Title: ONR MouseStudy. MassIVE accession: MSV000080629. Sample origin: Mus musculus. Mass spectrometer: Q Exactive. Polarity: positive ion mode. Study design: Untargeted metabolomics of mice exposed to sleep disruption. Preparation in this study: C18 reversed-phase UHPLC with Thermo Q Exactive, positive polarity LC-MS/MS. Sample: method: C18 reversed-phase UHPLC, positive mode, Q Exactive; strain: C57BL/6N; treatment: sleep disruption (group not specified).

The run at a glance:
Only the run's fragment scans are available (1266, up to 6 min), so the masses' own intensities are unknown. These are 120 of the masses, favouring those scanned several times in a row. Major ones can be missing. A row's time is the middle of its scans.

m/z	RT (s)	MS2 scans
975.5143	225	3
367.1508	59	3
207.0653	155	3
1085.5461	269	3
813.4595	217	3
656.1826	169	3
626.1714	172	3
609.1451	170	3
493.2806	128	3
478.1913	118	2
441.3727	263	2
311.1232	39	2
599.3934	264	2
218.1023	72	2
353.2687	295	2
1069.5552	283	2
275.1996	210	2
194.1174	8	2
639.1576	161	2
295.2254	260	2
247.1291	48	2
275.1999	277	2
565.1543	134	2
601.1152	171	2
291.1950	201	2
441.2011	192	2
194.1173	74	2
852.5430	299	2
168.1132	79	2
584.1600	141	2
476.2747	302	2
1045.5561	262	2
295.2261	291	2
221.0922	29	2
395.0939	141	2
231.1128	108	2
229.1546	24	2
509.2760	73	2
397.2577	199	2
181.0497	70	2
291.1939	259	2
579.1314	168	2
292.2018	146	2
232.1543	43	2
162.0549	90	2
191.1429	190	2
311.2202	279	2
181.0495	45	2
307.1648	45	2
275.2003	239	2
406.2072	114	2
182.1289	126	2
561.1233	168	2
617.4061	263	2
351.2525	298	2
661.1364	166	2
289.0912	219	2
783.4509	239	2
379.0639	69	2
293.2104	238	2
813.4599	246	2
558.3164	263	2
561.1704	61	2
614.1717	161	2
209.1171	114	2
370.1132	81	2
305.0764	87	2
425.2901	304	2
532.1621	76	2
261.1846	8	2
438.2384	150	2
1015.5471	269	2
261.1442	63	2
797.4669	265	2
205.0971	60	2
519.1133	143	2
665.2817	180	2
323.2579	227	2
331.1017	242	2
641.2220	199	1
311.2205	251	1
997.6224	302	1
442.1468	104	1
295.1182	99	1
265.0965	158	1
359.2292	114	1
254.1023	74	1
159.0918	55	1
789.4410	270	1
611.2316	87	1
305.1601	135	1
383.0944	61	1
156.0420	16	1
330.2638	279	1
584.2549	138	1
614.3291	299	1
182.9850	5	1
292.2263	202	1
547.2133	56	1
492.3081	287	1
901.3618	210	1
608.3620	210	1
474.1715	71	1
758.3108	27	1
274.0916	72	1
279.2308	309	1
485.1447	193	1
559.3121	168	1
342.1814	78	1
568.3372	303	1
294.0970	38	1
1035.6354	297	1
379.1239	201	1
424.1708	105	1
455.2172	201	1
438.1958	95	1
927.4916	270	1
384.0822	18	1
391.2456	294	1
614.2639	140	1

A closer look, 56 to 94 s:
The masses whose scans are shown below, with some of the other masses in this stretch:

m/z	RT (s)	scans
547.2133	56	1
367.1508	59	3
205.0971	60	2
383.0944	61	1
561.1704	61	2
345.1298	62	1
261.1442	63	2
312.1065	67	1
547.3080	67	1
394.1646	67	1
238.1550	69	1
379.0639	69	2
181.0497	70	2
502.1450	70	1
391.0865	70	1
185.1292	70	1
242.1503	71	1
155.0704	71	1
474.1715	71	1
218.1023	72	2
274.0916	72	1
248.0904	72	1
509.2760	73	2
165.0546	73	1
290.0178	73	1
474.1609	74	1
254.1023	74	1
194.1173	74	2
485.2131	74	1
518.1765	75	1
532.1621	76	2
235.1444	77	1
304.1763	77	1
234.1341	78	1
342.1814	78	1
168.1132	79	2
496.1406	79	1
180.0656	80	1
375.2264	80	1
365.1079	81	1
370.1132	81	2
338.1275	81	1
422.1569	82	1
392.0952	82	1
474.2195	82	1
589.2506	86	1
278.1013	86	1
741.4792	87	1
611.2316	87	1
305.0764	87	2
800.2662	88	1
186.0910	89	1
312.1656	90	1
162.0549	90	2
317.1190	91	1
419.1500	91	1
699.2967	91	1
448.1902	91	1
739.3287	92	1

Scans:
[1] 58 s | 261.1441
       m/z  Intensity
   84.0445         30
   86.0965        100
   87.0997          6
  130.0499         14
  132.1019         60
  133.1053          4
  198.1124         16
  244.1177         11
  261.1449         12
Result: [M+H]+, C11H20N2O5, NC(CCC(O)=NC(CC(C)C)C(=O)O)C(=O)O, gamma-Glutamylleucine [level 2] A positional isomer or stereoisomer could give the same spectrum. Class: Organic acids and derivatives > Carboxylic acids and derivatives.
Peaks:
84.0445 C4H6NO+
86.0965 C5H12N+
130.0499 C5H8NO3+
132.1019 C6H14NO2+
198.1124 C10H16NO3+
244.1177 C11H18NO5+
261.1449 precursor

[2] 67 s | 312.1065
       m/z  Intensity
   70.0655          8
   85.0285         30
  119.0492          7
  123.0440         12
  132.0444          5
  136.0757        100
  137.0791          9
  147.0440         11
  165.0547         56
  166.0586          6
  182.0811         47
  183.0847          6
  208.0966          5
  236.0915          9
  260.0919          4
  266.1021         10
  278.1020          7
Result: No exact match. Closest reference: alpha-Glutamyl-Tyrosine, NC(CCC(=O)O)C(=O)NC(Cc1ccc(O)cc1)C(=O)O ([M+H]+ 311.1238), shifted by +0.9840 (+O -HN). Likely C14H17NO7, observed as [M+H]+. Treat the relationship as a lead only.
Peaks:
85.0285 C4H5O2+
119.0492 C8H7O+
123.0440 C7H7O2+
136.0757 C8H10NO+
147.0440 C9H7O2+
165.0547 C9H9O3+
182.0811 C9H12NO3+

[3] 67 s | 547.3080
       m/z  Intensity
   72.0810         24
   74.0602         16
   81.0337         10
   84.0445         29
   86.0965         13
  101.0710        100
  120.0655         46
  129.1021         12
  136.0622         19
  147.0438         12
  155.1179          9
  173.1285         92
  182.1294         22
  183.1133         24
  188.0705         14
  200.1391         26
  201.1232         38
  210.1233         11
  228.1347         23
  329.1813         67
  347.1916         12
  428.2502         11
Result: C23H43N6O9+; most likely C23H42N6O9 as [M+H]+. No structure assigned. Class: Carboxylic acids and derivatives.
Peaks:
72.0810 C4H10N+
74.0602 C3H8NO+
81.0337 C5H5O+
84.0445 C4H6NO+
86.0965 C5H12N+
101.0710 C4H9N2O+
120.0655 C4H10NO3+
129.1021 C6H13N2O+
136.0622 C5H6N5+
147.0438 C9H7O2+
155.1179 C8H15N2O+
173.1285 C8H17N2O2+
182.1294 C9H16N3O+
183.1133 C9H15N2O2+
188.0705 C11H10NO2+
200.1391 C9H18N3O2+
201.1232 C9H17N2O3+
210.1233 C10H16N3O2+
228.1347 C10H18N3O3+
347.1916 C14H27N4O6+
428.2502 C19H34N5O6+
Candidates for C23H42N6O9 [M+H]+, with the chance of each:
CC(C)C(NC(=O)C(CCC(N)=O)NC(=O)C(NC(=O)C(N)C(C)O)C(C)C)C(=O)NC(C(=O)O)C(C)O (in silico) 0.18
none of these 0.82

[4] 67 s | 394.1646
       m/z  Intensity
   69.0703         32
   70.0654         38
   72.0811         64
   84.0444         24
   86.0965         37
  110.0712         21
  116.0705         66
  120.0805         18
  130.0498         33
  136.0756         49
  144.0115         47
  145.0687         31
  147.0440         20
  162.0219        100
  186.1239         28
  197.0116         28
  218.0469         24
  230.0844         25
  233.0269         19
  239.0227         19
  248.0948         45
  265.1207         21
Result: Losses from the precursor: C5H7NO3 to 265.1207. Low-mass fragments fit 130.0498 C5H8NO3+, 120.0805 C8H10N+, 116.0705 C5H10NO2+, 86.0965 C5H12N+, 84.0444 C4H6NO+, 72.0811 C4H10N+, 70.0654 C4H8N+, 69.0703 C5H9+. Possible markers: 120.0805 (phenylalanine immonium), 86.0965 (leucine or isoleucine immonium), 84.0444 (glutamate or glutamine fragment).

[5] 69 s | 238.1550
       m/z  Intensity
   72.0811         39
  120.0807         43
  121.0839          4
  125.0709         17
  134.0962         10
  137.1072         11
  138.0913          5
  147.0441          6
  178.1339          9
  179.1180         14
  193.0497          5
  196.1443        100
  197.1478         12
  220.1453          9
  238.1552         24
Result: C12H20N3O2+; most likely C12H19N3O2 as [M+H]+. No structure assigned.
Peaks:
72.0811 C4H10N+
120.0807 C8H10N+
125.0709 C6H9N2O+
134.0962 C9H12N+
137.1072 C8H13N2+
138.0913 C8H12NO+
178.1339 C10H16N3+
179.1180 C10H15N2O+
196.1443 C10H18N3O+
220.1453 C12H18N3O+
238.1552 precursor

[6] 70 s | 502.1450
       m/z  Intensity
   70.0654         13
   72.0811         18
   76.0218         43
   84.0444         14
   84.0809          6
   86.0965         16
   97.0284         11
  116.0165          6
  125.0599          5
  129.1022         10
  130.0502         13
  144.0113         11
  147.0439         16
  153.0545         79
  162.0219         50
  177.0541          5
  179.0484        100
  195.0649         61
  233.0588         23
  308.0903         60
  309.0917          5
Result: C20H28N3O10S+; most likely C20H27N3O10S as [M+H]+. No structure assigned. Class: Carboxylic acids and derivatives.
Peaks:
70.0654 C4H8N+
72.0811 C4H10N+
76.0218 C2H6NS+
84.0444 C4H6NO+
84.0809 C5H10N+
86.0965 C5H12N+
97.0284 C5H5O2+
116.0165 C4H6NOS+
125.0599 C7H9O2+
129.1022 C6H13N2O+
130.0502 C5H8NO3+
144.0113 C5H6NO2S+
147.0439 C9H7O2+
153.0545 C8H9O3+
162.0219 C5H8NO3S+
177.0541 C10H9O3+
195.0649 C10H11O4+

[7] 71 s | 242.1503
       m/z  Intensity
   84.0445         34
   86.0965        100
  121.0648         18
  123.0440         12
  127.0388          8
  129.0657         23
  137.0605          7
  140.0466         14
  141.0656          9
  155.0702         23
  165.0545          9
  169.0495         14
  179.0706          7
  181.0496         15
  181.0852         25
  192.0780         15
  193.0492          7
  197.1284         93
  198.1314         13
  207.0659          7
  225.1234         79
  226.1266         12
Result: C11H20N3O3+; most likely C11H19N3O3 as [M+H]+. No structure assigned. Class: Carboxylic acids and derivatives.
Peaks:
84.0445 C4H6NO+
86.0965 C5H12N+
121.0648 C8H9O+
123.0440 C7H7O2+
127.0388 C6H7O3+
129.0657 C5H9N2O2+
137.0605 C8H9O2+
140.0466 C7H8O3+•
141.0656 C6H9N2O2+
155.0702 C8H11O3+
181.0852 C10H13O3+
197.1284 C10H17N2O2+
225.1234 C11H17N2O3+
Candidates for C11H19N3O3 [M+H]+, with the chance of each:
CC(C)CC1NC(=O)C(CCC(N)=O)NC1=O 0.53
none of these 0.47

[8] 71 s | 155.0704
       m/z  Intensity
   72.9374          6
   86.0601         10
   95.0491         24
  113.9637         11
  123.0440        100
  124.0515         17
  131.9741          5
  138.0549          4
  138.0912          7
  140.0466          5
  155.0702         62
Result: Composition C8H11O3+; not identified further. Class: Phenols.
Peaks:
95.0491 C6H7O+
123.0440 C7H7O2+
124.0515 C7H8O2+•
155.0702 precursor

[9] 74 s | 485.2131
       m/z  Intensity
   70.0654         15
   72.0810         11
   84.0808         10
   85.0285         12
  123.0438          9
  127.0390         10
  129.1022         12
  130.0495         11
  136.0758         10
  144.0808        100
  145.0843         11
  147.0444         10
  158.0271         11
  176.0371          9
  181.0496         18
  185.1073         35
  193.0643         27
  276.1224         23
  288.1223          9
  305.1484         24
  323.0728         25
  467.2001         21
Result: Losses from the precursor: C6H12O6 to 305.1484. Tentative formulas, best first: C22H33N2O10+, score 0.67. The first would be C22H32N2O10 as [M+H]+. Assuming C22H33N2O10+: fragment formulas: 467.2001 C22H31N2O9+, 323.0728 C10H15N2O10+, 305.1484 C16H21N2O4+, 288.1223 C16H18NO4+, 276.1224 C15H18NO4+, 193.0643 C14H9O+, 185.1073 C12H13N2+, 181.0496 C9H9O4+, 147.0444 C9H7O2+, 144.0808 C10H10N+, 136.0758 C8H10NO+, 130.0495 C5H8NO3+, 129.1022 C6H13N2O+, 127.0390 C6H7O3+, 123.0438 C7H7O2+, 85.0285 C4H5O2+, 84.0808 C5H10N+, 72.0810 C4H10N+, 70.0654 C4H8N+.

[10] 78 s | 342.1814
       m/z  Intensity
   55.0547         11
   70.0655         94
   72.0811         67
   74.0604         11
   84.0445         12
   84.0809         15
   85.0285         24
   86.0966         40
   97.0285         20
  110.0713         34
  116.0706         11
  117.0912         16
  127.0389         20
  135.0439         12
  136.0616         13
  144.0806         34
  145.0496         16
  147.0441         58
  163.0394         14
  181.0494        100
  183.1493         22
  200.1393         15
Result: Low-mass fragments fit 144.0806 C10H10N+, 116.0706 C5H10NO2+, 86.0966 C5H12N+, 85.0285 C4H5O2+, 84.0809 C5H10N+, 84.0445 C4H6NO+, 74.0604 C3H8NO+, 72.0811 C4H10N+, 70.0655 C4H8N+, 55.0547 C4H7+. Possible markers: 70.0655 (proline immonium).

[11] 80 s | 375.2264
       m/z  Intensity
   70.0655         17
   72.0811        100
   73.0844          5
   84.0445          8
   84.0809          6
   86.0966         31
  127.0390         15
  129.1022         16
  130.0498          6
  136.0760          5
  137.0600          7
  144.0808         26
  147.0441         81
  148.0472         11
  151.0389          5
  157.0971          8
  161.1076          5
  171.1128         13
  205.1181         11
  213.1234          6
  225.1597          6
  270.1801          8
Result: Low-mass fragments fit 144.0808 C10H10N+, 136.0760 C8H10NO+, 130.0498 C5H8NO3+, 86.0966 C5H12N+, 84.0809 C5H10N+, 84.0445 C4H6NO+, 72.0811 C4H10N+, 70.0655 C4H8N+. Possible markers: 86.0966 (leucine or isoleucine immonium), 70.0655 (proline immonium). Tentative formulas, best first: C21H31N2O4+, score 0.26.

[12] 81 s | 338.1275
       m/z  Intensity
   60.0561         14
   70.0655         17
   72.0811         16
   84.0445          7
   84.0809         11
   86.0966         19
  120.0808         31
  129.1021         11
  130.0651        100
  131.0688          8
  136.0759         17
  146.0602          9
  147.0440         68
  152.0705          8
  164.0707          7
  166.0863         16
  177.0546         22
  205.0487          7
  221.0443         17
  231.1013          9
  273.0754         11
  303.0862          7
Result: Low-mass fragments fit 136.0759 C8H10NO+, 130.0651 C9H8N+, 120.0808 C8H10N+, 86.0966 C5H12N+, 84.0809 C5H10N+, 84.0445 C4H6NO+, 72.0811 C4H10N+, 70.0655 C4H8N+. Possible markers: 136.0759 (tyrosine immonium), 130.0651 (indole methylene), 120.0808 (phenylalanine immonium).

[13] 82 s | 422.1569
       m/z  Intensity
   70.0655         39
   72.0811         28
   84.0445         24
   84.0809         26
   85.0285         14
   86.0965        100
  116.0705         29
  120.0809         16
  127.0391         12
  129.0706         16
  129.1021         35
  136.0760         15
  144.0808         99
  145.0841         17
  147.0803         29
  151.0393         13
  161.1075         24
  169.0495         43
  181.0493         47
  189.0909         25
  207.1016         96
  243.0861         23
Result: Low-mass fragments fit 161.1075 C10H13N2+, 144.0808 C10H10N+, 136.0760 C8H10NO+, 129.0706 C10H9+, 120.0809 C8H10N+, 116.0705 C5H10NO2+, 86.0965 C5H12N+, 85.0285 C4H5O2+, 84.0809 C5H10N+, 84.0445 C4H6NO+, 72.0811 C4H10N+, 70.0655 C4H8N+. Possible markers: 120.0809 (phenylalanine immonium), 86.0965 (leucine or isoleucine immonium), 84.0809 (lysine or pipecolate immonium).

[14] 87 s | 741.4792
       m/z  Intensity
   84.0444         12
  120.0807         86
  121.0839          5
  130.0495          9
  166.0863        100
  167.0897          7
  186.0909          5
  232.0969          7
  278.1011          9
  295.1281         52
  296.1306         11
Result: Low-mass fragments fit 130.0495 C5H8NO3+, 120.0807 C8H10N+, 84.0444 C4H6NO+. Possible markers: 120.0807 (phenylalanine immonium).

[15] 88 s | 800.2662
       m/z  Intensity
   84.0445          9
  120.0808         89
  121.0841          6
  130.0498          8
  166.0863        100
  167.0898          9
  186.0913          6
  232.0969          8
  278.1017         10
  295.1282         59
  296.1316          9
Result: Low-mass fragments fit 130.0498 C5H8NO3+, 120.0808 C8H10N+, 84.0445 C4H6NO+. Possible markers: 120.0808 (phenylalanine immonium).

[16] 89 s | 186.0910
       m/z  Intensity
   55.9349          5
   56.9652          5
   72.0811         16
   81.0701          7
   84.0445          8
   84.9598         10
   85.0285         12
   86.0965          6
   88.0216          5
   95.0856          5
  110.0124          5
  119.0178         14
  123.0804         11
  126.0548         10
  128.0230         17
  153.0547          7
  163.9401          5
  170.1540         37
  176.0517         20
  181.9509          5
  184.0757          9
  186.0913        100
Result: Ion formula probably C12H12NO+. May be an in-source fragment.

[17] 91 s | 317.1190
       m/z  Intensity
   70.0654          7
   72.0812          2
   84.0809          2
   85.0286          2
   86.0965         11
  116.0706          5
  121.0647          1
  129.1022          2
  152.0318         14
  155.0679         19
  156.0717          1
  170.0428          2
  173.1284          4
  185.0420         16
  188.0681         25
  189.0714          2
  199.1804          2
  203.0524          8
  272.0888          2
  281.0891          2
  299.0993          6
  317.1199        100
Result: Losses from the precursor: C6H10O5 to 155.0679. Low-mass fragments fit 116.0706 C5H10NO2+, 86.0965 C5H12N+, 85.0286 C4H5O2+, 84.0809 C5H10N+, 72.0812 C4H10N+, 70.0654 C4H8N+. Possible markers: 86.0965 (leucine or isoleucine immonium), 70.0654 (proline immonium).

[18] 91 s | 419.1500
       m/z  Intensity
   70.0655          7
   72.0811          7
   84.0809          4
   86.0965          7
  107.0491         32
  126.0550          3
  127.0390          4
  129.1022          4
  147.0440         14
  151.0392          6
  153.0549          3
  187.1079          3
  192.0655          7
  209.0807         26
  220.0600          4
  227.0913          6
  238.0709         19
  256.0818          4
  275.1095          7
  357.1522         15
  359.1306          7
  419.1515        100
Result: Losses from the precursor: C2H4O2 to 359.1306. Tentative formulas, best first: C20H21F2N4O4+, score 0.61. The first would be C20H20F2N4O4 as [M+H]+. Assuming C20H21F2N4O4+: fragments: 359.1306 C18H17F2N4O2+, 357.1522 C19H19F2N4O+, 227.0913 C12H11N4O+, 220.0600 C11H10NO4+, 209.0807 C11H13O4+, 187.1079 C8H15N2O3+, 147.0440 C9H7O2+, 129.1022 C6H13N2O+, 127.0390 C6H7O3+, 107.0491 C7H7O+, 86.0965 C5H12N+, 84.0809 C5H10N+, 72.0811 C4H10N+, 70.0655 C4H8N+.

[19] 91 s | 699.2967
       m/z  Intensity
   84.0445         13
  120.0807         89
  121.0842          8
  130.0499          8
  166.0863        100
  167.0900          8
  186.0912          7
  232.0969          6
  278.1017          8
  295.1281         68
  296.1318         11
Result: Low-mass fragments fit 130.0499 C5H8NO3+, 120.0807 C8H10N+, 84.0445 C4H6NO+. Possible markers: 120.0807 (phenylalanine immonium).

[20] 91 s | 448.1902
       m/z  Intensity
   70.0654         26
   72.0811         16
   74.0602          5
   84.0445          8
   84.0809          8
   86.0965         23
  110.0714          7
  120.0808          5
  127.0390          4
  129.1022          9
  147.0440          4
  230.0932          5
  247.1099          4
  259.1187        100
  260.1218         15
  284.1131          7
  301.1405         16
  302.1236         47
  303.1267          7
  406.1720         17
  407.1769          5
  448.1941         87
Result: Ion formula probably C19H26N7O6+.
Peaks:
70.0654 C4H8N+
72.0811 C4H10N+
74.0602 C3H8NO+
84.0445 C4H6NO+
84.0809 C5H10N+
86.0965 C5H12N+
110.0714 C5H8N3+
120.0808 C8H10N+
127.0390 C6H7O3+
129.1022 C6H13N2O+
147.0440 C9H7O2+
230.0932 C12H12N3O2+
302.1236 C14H16N5O3+
406.1720 C18H24N5O6+
448.1941 precursor

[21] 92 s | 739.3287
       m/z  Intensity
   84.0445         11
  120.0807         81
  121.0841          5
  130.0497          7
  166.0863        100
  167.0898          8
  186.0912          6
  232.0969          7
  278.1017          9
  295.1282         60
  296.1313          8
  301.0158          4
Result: Low-mass fragments fit 130.0497 C5H8NO3+, 120.0807 C8H10N+, 84.0445 C4H6NO+. Possible markers: 120.0807 (phenylalanine immonium).

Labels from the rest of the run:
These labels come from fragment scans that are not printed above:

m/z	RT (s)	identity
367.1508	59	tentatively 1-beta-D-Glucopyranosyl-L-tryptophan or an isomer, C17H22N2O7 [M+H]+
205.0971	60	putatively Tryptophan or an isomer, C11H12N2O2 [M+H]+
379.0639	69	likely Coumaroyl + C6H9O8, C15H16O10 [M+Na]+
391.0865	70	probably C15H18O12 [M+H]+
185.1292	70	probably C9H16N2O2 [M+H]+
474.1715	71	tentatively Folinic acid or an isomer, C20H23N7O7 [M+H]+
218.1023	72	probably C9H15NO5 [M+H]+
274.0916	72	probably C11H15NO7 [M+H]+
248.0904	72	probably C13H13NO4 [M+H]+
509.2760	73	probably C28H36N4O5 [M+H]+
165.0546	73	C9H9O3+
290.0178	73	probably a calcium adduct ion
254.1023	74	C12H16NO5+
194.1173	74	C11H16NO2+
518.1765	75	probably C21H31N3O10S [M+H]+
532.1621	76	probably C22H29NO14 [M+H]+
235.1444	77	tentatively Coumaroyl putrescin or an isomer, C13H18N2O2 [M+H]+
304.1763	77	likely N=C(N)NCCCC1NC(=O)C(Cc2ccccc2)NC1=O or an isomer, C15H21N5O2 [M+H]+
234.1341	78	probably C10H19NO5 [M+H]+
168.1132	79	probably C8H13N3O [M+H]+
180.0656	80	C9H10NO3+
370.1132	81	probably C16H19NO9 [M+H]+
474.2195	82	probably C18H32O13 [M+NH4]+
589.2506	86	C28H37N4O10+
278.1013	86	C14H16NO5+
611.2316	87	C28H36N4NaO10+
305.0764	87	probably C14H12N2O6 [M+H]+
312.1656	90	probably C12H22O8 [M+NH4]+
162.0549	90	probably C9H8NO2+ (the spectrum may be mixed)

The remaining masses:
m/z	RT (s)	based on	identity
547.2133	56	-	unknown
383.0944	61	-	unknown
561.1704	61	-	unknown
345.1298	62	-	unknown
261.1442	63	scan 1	putatively gamma-Glutamylleucine or an isomer, C11H20N2O5 [M+H]+
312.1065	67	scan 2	probably C14H17NO7 [M+H]+
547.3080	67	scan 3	probably C23H42N6O9 [M+H]+
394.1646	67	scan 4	unknown
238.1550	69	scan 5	probably C12H19N3O2 [M+H]+
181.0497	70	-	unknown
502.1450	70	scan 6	probably C20H27N3O10S [M+H]+
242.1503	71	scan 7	probably C11H19N3O3 [M+H]+
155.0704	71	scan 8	C8H11O3+
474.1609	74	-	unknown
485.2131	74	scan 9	unknown
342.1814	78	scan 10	unknown
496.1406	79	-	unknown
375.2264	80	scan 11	unknown
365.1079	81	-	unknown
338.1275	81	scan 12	unknown
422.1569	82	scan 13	unknown
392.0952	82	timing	probably [M+Na]+ of the molecule that gives 370.1132 (C16H19NO9)
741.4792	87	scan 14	unknown
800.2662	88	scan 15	unknown
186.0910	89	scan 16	tentatively C12H12NO+
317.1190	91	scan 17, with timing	probably [M+Na]+ of the molecule that gives 312.1656 (C12H22O8)
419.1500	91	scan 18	unknown
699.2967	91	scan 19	unknown
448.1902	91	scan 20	tentatively C19H26N7O6+
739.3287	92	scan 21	unknown

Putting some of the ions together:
- At 81 s, 2 masses probably come from one molecule, C16H19NO9: 370.1132 [M+H]+ and 392.0952 [M+Na]+.
- At 90 s, 2 masses probably come from one molecule, C12H22O8: 312.1656 [M+NH4]+ and 317.1190 [M+Na]+.